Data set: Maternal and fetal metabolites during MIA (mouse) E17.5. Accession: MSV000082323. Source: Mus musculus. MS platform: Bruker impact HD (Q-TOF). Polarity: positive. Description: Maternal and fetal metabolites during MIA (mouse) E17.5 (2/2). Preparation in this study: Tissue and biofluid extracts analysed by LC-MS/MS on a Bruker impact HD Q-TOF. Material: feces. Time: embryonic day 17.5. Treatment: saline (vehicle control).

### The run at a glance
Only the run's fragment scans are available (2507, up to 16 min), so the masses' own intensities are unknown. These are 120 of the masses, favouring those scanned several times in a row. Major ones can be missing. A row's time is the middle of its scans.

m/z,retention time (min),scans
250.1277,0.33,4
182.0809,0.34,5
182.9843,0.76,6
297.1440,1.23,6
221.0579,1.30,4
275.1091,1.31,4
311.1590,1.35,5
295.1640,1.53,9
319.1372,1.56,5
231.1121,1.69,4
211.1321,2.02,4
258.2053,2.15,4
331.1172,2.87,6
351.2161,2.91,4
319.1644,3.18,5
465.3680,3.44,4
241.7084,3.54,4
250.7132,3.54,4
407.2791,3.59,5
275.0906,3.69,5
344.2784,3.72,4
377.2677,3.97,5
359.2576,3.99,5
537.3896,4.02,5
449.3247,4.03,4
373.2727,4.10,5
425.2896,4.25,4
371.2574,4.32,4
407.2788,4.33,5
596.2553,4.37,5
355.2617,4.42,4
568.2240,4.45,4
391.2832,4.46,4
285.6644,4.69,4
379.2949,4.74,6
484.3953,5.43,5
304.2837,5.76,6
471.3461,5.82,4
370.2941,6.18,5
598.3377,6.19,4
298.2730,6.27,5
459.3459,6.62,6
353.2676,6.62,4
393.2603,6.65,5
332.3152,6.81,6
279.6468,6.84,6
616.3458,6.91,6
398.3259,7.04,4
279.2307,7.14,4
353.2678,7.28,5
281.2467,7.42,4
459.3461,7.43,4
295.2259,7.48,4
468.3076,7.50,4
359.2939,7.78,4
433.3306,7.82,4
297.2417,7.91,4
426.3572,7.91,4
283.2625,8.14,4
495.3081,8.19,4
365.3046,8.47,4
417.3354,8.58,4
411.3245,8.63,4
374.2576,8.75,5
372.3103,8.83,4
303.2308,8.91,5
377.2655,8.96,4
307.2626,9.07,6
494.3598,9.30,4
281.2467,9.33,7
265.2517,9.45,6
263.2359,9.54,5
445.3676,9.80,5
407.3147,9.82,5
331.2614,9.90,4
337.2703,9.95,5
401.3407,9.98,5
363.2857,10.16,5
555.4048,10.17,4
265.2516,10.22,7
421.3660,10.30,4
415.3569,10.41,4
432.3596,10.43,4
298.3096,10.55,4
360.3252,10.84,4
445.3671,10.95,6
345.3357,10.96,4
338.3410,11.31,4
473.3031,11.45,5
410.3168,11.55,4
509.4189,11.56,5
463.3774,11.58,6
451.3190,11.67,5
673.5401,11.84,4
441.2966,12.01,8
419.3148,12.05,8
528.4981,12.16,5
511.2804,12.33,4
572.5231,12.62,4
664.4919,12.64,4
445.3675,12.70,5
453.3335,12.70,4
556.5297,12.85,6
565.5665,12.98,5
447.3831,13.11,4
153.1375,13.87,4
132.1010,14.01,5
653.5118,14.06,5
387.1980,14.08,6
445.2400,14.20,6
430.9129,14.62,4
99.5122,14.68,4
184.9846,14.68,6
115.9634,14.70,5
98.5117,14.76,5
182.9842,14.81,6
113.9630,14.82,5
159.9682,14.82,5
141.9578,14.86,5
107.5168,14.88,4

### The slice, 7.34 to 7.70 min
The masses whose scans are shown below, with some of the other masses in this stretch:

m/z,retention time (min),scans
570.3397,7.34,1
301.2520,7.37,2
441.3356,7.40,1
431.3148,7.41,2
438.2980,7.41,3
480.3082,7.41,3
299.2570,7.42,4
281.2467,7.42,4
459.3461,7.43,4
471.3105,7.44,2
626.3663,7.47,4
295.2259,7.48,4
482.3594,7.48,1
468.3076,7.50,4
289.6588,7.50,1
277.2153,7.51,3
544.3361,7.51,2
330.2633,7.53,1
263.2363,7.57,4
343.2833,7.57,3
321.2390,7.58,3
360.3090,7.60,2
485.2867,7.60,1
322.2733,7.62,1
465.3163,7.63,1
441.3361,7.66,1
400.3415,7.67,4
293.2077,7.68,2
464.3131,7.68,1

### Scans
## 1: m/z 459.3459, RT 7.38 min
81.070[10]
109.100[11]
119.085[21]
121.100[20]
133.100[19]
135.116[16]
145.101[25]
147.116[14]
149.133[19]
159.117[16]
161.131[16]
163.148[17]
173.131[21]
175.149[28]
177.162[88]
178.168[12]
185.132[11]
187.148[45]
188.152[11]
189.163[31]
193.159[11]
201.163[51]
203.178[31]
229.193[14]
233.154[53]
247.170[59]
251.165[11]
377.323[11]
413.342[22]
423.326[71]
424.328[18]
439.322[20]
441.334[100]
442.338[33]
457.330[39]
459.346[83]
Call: C29H47O4+; most likely C29H46O4 as [M+H]+. No structure assigned. Estimated probability 0.83. Class: Prenol lipids.
Annotated peaks:
  81.070 C6H9+
  109.100 C8H13+
  119.085 C9H11+
  121.100 C9H13+
  133.100 C10H13+
  135.116 C10H15+
  145.101 C11H13+
  147.116 C11H15+
  149.133 C11H17+
  161.131 C12H17+
  163.148 C12H19+
  173.131 C13H17+
  177.162 C13H21+
  185.132 C14H17+
  187.148 C14H19+
  189.163 C14H21+
  193.159 C13H21O+
  201.163 C15H21+
  423.326 C29H43O2+ (2 H2O lost)
  441.334 C29H45O3+ (H2O lost)
  459.346 C29H47O4+ (precursor)

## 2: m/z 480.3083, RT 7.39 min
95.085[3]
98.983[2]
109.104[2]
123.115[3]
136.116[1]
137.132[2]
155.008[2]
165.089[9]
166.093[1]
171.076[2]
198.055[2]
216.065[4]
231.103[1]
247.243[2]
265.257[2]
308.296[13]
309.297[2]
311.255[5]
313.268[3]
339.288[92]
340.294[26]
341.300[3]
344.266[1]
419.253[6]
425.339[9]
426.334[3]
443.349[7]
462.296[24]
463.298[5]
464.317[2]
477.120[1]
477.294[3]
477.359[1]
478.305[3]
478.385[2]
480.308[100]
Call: lysophosphatidylethanolamine; LPE 18:1; C23H46NO7P; [M+H]+. The chain is known only by its carbons and double bonds.
Annotated peaks:
  165.089 C10H13O2+
  311.255 C19H35O3+
  339.288 C21H39O3+
  419.253 C21H40O6P+ (C2H7NO lost)
  462.296 C23H45NO6P+ (H2O lost)
  480.308 C23H47NO7P+ (precursor)

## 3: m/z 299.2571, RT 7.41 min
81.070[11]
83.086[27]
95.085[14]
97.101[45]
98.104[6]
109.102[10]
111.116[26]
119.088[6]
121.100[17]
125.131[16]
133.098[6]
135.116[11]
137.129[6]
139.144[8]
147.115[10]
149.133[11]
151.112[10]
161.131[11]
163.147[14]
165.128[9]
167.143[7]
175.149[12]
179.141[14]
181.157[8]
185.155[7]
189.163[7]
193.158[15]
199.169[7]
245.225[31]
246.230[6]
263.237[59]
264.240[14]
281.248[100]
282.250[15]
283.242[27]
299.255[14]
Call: Composition C18H35O3+; not identified further. May be an in-source fragment. Estimated probability 1.00.
Annotated peaks:
  81.070 C6H9+
  83.086 C6H11+
  95.085 C7H11+
  97.101 C7H13+
  109.102 C8H13+
  111.116 C8H15+
  121.100 C9H13+
  125.131 C9H17+
  135.116 C10H15+
  149.133 C11H17+
  161.131 C12H17+
  163.147 C12H19+
  167.143 C11H19O+
  199.169 C12H23O2+
  245.225 C18H29+ (3 H2O lost)
  263.237 C18H31O+ (2 H2O lost)
  281.248 C18H33O2+ (H2O lost)
  299.255 C18H35O3+ (precursor)

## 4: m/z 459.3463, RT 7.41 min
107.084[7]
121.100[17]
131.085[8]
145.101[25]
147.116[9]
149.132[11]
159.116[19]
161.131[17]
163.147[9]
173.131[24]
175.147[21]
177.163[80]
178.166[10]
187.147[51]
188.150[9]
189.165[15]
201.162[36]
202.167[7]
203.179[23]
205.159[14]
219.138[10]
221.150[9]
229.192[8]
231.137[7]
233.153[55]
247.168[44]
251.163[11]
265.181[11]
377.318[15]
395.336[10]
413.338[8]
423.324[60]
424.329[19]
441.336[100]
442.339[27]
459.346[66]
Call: Composition C29H47O4+; not identified further. Estimated probability 1.00. Class: Prenol lipids.
Annotated peaks:
  107.084 C8H11+
  121.100 C9H13+
  131.085 C10H11+
  145.101 C11H13+
  147.116 C11H15+
  149.132 C11H17+
  159.116 C12H15+
  163.147 C12H19+
  173.131 C13H17+
  175.147 C13H19+
  177.163 C13H21+
  187.147 C14H19+
  203.179 C15H23+
  205.159 C14H21O+
  219.138 C14H19O2+
  231.137 C15H19O2+
  233.153 C15H21O2+
  247.168 C16H23O2+
  251.163 C15H23O3+
  377.318 C28H41+
  413.338 C28H45O2+ (CH2O2 lost)
  423.324 C29H43O2+ (2 H2O lost)
  441.336 C29H45O3+ (H2O lost)
  459.346 C29H47O4+ (precursor)

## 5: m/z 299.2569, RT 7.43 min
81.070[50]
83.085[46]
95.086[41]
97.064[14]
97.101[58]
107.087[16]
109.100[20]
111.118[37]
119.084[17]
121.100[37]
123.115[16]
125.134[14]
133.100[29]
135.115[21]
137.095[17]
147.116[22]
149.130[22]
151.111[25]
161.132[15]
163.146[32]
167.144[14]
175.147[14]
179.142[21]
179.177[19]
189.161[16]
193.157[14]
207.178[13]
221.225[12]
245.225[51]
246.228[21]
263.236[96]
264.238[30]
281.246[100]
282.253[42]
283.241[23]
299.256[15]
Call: Composition C18H35O3+; not identified further. May be an in-source fragment. Estimated probability 1.00.
Annotated peaks:
  81.070 C6H9+
  83.085 C6H11+
  95.086 C7H11+
  97.064 C6H9O+
  97.101 C7H13+
  119.084 C9H11+
  121.100 C9H13+
  133.100 C10H13+
  135.115 C10H15+
  137.095 C9H13O+
  147.116 C11H15+
  151.111 C10H15O+
  161.132 C12H17+
  221.225 C16H29+ (C2H6O3 lost)
  245.225 C18H29+ (3 H2O lost)
  263.236 C18H31O+ (2 H2O lost)
  281.246 C18H33O2+ (H2O lost)
  299.256 C18H35O3+ (precursor)

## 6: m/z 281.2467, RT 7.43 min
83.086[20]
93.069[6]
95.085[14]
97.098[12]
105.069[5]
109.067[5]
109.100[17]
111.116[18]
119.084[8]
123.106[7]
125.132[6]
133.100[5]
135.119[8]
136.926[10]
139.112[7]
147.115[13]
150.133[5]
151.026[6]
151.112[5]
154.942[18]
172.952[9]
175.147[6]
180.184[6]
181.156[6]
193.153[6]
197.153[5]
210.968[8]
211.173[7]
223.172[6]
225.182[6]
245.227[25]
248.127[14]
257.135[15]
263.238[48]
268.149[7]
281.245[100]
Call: Composition C18H33O2+; not identified further.

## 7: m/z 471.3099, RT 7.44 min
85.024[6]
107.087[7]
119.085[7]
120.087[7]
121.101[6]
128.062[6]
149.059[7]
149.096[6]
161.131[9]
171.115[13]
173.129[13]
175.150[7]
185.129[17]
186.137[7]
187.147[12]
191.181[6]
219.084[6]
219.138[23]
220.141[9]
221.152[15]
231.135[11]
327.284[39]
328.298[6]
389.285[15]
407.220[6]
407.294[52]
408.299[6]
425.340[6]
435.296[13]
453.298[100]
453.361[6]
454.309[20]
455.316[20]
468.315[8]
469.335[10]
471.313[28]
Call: Composition C29H43O5+; not identified further. Estimated probability 0.96.
Annotated peaks:
  119.085 C9H11+
  121.101 C9H13+
  149.059 C9H9O2+
  149.096 C10H13O+
  187.147 C14H19+
  219.138 C14H19O2+
  221.152 C14H21O2+
  407.294 C28H39O2+ (CH2O2 + H2O lost)
  453.298 C29H41O4+ (H2O lost)
  471.313 C29H43O5+ (precursor)

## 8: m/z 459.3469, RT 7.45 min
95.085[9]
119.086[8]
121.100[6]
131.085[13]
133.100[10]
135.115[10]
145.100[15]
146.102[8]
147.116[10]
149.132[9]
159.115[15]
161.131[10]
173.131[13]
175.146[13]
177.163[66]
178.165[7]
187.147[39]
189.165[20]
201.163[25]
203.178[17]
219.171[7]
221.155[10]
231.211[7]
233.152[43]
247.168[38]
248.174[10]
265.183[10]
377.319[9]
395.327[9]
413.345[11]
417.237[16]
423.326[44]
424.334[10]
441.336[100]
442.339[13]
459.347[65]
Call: Composition C29H47O4+; not identified further. Estimated probability 1.00. Class: Prenol lipids.
Annotated peaks:
  95.085 C7H11+
  131.085 C10H11+
  133.100 C10H13+
  135.115 C10H15+
  145.100 C11H13+
  147.116 C11H15+
  149.132 C11H17+
  159.115 C12H15+
  177.163 C13H21+
  187.147 C14H19+
  201.163 C15H21+
  203.178 C15H23+
  231.211 C17H27+
  233.152 C15H21O2+
  247.168 C16H23O2+
  377.319 C28H41+
  395.327 C28H43O+ (CH2O2 + H2O lost)
  423.326 C29H43O2+ (2 H2O lost)
  424.334 C29H44O2+•
  441.336 C29H45O3+ (H2O lost)
  459.347 C29H47O4+ (precursor)

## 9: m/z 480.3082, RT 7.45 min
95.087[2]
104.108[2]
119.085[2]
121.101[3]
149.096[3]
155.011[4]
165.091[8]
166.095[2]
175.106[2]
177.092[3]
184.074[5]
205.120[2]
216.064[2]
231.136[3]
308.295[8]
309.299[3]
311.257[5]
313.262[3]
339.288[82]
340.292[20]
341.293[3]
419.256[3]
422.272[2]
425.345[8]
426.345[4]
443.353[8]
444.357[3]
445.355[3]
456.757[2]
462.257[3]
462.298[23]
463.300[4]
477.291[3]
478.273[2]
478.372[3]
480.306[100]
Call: Composition C23H47NO7P+; not identified further. Estimated probability 1.00. Class: Glycerophospholipids.
Annotated peaks:
  149.096 C10H13O+
  155.011 C3H8O5P+
  165.091 C10H13O2+
  308.295 C20H38NO+
  311.257 C19H35O3+
  339.288 C21H39O3+
  462.298 C23H45NO6P+ (H2O lost)
  480.306 C23H47NO7P+ (precursor)

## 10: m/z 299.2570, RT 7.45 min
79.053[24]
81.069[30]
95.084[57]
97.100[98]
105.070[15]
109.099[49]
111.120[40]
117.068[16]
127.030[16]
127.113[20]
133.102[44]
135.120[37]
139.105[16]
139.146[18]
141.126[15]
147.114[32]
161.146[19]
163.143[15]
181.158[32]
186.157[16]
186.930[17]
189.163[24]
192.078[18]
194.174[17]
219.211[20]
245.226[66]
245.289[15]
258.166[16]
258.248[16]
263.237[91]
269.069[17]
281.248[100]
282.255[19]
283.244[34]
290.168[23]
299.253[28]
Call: Composition C18H35O3+; not identified further. May be an in-source fragment.

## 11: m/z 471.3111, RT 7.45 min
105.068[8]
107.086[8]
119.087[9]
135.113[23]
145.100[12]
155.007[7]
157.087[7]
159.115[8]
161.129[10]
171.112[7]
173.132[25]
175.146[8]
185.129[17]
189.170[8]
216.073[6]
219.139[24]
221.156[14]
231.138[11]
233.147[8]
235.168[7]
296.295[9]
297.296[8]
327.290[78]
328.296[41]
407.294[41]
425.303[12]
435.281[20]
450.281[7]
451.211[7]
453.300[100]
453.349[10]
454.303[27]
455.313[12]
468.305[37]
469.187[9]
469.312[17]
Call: C29H43O5+; most likely C29H42O5 as [M+H]+. No structure assigned.

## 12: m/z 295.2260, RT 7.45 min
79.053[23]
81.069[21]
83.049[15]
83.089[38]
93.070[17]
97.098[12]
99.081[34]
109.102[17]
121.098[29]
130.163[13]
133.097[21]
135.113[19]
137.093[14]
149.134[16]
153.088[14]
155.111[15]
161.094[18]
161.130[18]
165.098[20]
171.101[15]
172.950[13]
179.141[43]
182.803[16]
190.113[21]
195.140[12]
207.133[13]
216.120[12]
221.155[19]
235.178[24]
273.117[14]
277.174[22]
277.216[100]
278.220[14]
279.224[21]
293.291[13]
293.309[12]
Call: Composition C18H31O3+; not identified further. Much of the strong signal is not assigned to this ion.

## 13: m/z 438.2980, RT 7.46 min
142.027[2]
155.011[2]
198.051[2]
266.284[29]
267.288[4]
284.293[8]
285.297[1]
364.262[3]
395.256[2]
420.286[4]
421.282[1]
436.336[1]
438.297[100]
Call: [M+H]+ of LPE O-16:1, C21H44NO6P. Estimated probability 0.91.
Annotated peaks:
  266.284 C18H36N+
  284.293 C18H38NO+
  420.286 C21H43NO5P+ (H2O lost)
  438.297 C21H45NO6P+ (precursor)

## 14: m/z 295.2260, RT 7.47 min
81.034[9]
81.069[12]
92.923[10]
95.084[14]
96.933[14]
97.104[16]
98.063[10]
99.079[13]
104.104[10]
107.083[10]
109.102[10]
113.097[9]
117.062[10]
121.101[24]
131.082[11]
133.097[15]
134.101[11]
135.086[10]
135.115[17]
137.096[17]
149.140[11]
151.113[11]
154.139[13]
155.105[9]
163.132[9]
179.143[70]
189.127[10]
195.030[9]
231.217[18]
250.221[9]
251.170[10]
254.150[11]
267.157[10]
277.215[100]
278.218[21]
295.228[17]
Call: Composition C18H31O3+; not identified further. Estimated probability 1.00.
Annotated peaks:
  81.034 C5H5O+
  99.079 C6H11O+
  113.097 C7H13O+
  121.101 C9H13+
  135.115 C10H15+
  137.096 C9H13O+
  163.132 C8H19O3+
  179.143 C12H19O+
  277.215 C18H29O2+ (H2O lost)
  295.228 C18H31O3+ (precursor)

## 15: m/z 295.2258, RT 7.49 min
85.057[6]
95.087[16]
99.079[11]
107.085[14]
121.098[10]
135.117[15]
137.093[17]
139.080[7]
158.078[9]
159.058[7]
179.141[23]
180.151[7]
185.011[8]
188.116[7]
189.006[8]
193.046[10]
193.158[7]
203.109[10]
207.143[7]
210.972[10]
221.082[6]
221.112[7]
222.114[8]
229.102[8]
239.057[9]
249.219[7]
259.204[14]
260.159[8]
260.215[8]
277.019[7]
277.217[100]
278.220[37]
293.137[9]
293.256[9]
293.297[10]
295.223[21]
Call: Composition C18H31O3+; not identified further.

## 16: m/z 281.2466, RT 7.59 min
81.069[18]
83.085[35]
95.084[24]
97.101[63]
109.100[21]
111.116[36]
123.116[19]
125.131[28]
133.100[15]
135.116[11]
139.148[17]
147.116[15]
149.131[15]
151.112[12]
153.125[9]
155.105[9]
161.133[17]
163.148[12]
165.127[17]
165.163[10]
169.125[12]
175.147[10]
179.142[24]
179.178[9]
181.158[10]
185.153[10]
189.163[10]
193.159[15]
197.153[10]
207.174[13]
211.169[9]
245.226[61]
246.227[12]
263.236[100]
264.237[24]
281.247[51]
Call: C18H33O2+; most likely C18H32O2 as [M+H]+. No structure assigned. Estimated probability 0.84. Class: Fatty Acyls.
Annotated peaks:
  81.069 C6H9+
  83.085 C6H11+
  95.084 C7H11+
  97.101 C7H13+
  109.100 C8H13+
  111.116 C8H15+
  123.116 C9H15+
  125.131 C9H17+
  133.100 C10H13+
  135.116 C10H15+
  139.148 C10H19+
  147.116 C11H15+
  151.112 C10H15O+
  163.148 C12H19+
  165.127 C11H17O+
  165.163 C12H21+
  179.142 C12H19O+
  179.178 C13H23+
  181.158 C12H21O+
  185.153 C11H21O2+ (C7H12 lost)
  193.159 C13H21O+ (C5H12O lost)
  197.153 C12H21O2+ (C6H12 lost)
  207.174 C14H23O+ (C4H10O lost)
  211.169 C13H23O2+ (C5H10 lost)
  245.226 C18H29+ (2 H2O lost)
  263.236 C18H31O+ (H2O lost)
  281.247 C18H33O2+ (precursor)

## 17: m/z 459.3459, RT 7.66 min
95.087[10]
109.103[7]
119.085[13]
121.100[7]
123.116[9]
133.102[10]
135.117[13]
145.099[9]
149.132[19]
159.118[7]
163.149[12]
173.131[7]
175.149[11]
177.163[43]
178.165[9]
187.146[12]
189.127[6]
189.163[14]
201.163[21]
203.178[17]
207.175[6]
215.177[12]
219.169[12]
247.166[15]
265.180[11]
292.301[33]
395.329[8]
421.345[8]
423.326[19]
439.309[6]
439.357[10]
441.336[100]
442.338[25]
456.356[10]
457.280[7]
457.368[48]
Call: C29H47O4+; most likely C29H46O4 as [M+H]+. No structure assigned. This scan alone may not settle the call. Estimated probability 0.78.
Annotated peaks:
  119.085 C9H11+
  121.100 C9H13+
  123.116 C9H15+
  133.102 C10H13+
  135.117 C10H15+
  149.132 C11H17+
  173.131 C13H17+
  177.163 C13H21+
  189.127 C13H17O+
  189.163 C14H21+
  201.163 C15H21+
  203.178 C15H23+
  207.175 C14H23O+
  395.329 C28H43O+ (CH2O2 + H2O lost)
  423.326 C29H43O2+ (2 H2O lost)
  441.336 C29H45O3+ (H2O lost)

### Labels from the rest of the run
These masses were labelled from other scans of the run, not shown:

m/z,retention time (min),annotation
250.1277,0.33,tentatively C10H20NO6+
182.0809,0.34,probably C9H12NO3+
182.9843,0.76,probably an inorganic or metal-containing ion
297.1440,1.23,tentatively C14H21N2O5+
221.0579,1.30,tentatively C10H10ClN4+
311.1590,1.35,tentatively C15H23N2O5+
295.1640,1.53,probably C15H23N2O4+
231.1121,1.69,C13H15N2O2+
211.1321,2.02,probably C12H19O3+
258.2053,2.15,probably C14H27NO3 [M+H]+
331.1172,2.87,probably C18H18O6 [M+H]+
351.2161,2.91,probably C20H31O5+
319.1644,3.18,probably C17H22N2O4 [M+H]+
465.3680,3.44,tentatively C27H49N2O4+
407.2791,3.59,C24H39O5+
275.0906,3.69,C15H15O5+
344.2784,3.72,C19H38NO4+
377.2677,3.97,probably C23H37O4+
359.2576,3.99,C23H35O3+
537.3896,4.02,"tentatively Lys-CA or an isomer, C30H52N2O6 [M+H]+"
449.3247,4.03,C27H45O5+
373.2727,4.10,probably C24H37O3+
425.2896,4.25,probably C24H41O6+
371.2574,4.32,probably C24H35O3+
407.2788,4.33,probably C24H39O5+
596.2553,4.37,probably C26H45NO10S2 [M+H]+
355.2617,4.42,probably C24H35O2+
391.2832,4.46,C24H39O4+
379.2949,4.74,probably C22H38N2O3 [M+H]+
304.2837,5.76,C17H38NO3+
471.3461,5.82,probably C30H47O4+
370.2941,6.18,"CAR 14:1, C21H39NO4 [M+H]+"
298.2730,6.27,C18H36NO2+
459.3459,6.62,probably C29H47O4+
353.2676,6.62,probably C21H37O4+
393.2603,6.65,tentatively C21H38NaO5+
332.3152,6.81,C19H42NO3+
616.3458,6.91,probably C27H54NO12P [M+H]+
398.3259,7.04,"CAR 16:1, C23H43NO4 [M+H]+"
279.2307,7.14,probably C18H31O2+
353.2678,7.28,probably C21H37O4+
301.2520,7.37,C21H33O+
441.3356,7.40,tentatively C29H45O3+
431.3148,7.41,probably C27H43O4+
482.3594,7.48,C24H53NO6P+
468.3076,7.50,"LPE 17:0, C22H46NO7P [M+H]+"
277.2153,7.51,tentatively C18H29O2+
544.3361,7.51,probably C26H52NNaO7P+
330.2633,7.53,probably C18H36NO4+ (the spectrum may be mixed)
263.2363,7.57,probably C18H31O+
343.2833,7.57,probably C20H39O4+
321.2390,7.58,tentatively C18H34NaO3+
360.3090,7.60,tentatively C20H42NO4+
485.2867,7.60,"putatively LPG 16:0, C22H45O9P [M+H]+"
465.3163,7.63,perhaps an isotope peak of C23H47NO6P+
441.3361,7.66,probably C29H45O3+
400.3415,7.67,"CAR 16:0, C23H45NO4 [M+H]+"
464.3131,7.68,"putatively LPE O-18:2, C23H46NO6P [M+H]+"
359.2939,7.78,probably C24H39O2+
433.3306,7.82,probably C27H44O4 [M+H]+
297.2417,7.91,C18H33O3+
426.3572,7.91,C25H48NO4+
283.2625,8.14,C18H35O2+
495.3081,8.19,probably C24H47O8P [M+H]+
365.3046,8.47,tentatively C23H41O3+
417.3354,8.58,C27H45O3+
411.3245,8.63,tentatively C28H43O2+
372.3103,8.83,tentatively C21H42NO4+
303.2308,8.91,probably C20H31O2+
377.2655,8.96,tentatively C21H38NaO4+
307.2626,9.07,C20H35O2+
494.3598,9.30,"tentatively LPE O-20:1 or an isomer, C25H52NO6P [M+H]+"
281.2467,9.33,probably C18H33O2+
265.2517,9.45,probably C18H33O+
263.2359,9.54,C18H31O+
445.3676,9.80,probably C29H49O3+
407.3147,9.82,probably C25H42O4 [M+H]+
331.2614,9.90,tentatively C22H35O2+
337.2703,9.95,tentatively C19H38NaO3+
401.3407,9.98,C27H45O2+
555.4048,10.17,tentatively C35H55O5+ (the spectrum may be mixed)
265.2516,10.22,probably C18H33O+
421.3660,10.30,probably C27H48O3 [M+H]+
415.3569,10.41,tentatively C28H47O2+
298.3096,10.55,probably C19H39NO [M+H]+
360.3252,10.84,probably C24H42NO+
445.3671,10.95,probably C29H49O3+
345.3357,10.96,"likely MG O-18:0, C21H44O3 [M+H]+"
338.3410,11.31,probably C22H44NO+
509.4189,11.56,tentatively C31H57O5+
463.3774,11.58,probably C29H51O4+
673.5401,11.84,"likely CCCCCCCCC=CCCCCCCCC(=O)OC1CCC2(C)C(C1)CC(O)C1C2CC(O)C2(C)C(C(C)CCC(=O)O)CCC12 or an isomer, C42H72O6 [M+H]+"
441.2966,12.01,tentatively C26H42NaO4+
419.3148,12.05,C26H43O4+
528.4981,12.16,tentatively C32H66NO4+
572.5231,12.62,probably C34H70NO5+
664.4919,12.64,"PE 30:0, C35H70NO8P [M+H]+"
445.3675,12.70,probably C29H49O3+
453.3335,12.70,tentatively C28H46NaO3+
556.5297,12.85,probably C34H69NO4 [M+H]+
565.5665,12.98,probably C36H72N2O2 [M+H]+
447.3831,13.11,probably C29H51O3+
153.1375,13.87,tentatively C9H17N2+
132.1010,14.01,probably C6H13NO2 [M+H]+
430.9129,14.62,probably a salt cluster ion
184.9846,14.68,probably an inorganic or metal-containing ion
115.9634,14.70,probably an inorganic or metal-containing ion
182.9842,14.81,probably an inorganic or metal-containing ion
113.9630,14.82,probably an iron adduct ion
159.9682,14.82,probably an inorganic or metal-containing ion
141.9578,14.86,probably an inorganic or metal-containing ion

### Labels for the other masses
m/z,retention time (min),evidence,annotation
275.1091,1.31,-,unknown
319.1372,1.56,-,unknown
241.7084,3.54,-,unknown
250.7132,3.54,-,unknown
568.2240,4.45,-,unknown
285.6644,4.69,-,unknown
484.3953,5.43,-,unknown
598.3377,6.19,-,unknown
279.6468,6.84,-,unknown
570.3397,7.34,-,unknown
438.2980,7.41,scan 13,"LPE O-16:1, C21H44NO6P [M+H]+"
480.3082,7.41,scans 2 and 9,"LPE 18:1, C23H46NO7P [M+H]+"
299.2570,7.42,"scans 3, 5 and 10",C18H35O3+
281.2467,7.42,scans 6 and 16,probably C18H32O2 [M+H]+
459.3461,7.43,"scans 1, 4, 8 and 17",probably C29H46O4 [M+H]+
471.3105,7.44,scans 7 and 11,probably C29H42O5 [M+H]+
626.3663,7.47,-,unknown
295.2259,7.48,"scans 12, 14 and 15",probably C18H31O3+ (the spectrum may be mixed)
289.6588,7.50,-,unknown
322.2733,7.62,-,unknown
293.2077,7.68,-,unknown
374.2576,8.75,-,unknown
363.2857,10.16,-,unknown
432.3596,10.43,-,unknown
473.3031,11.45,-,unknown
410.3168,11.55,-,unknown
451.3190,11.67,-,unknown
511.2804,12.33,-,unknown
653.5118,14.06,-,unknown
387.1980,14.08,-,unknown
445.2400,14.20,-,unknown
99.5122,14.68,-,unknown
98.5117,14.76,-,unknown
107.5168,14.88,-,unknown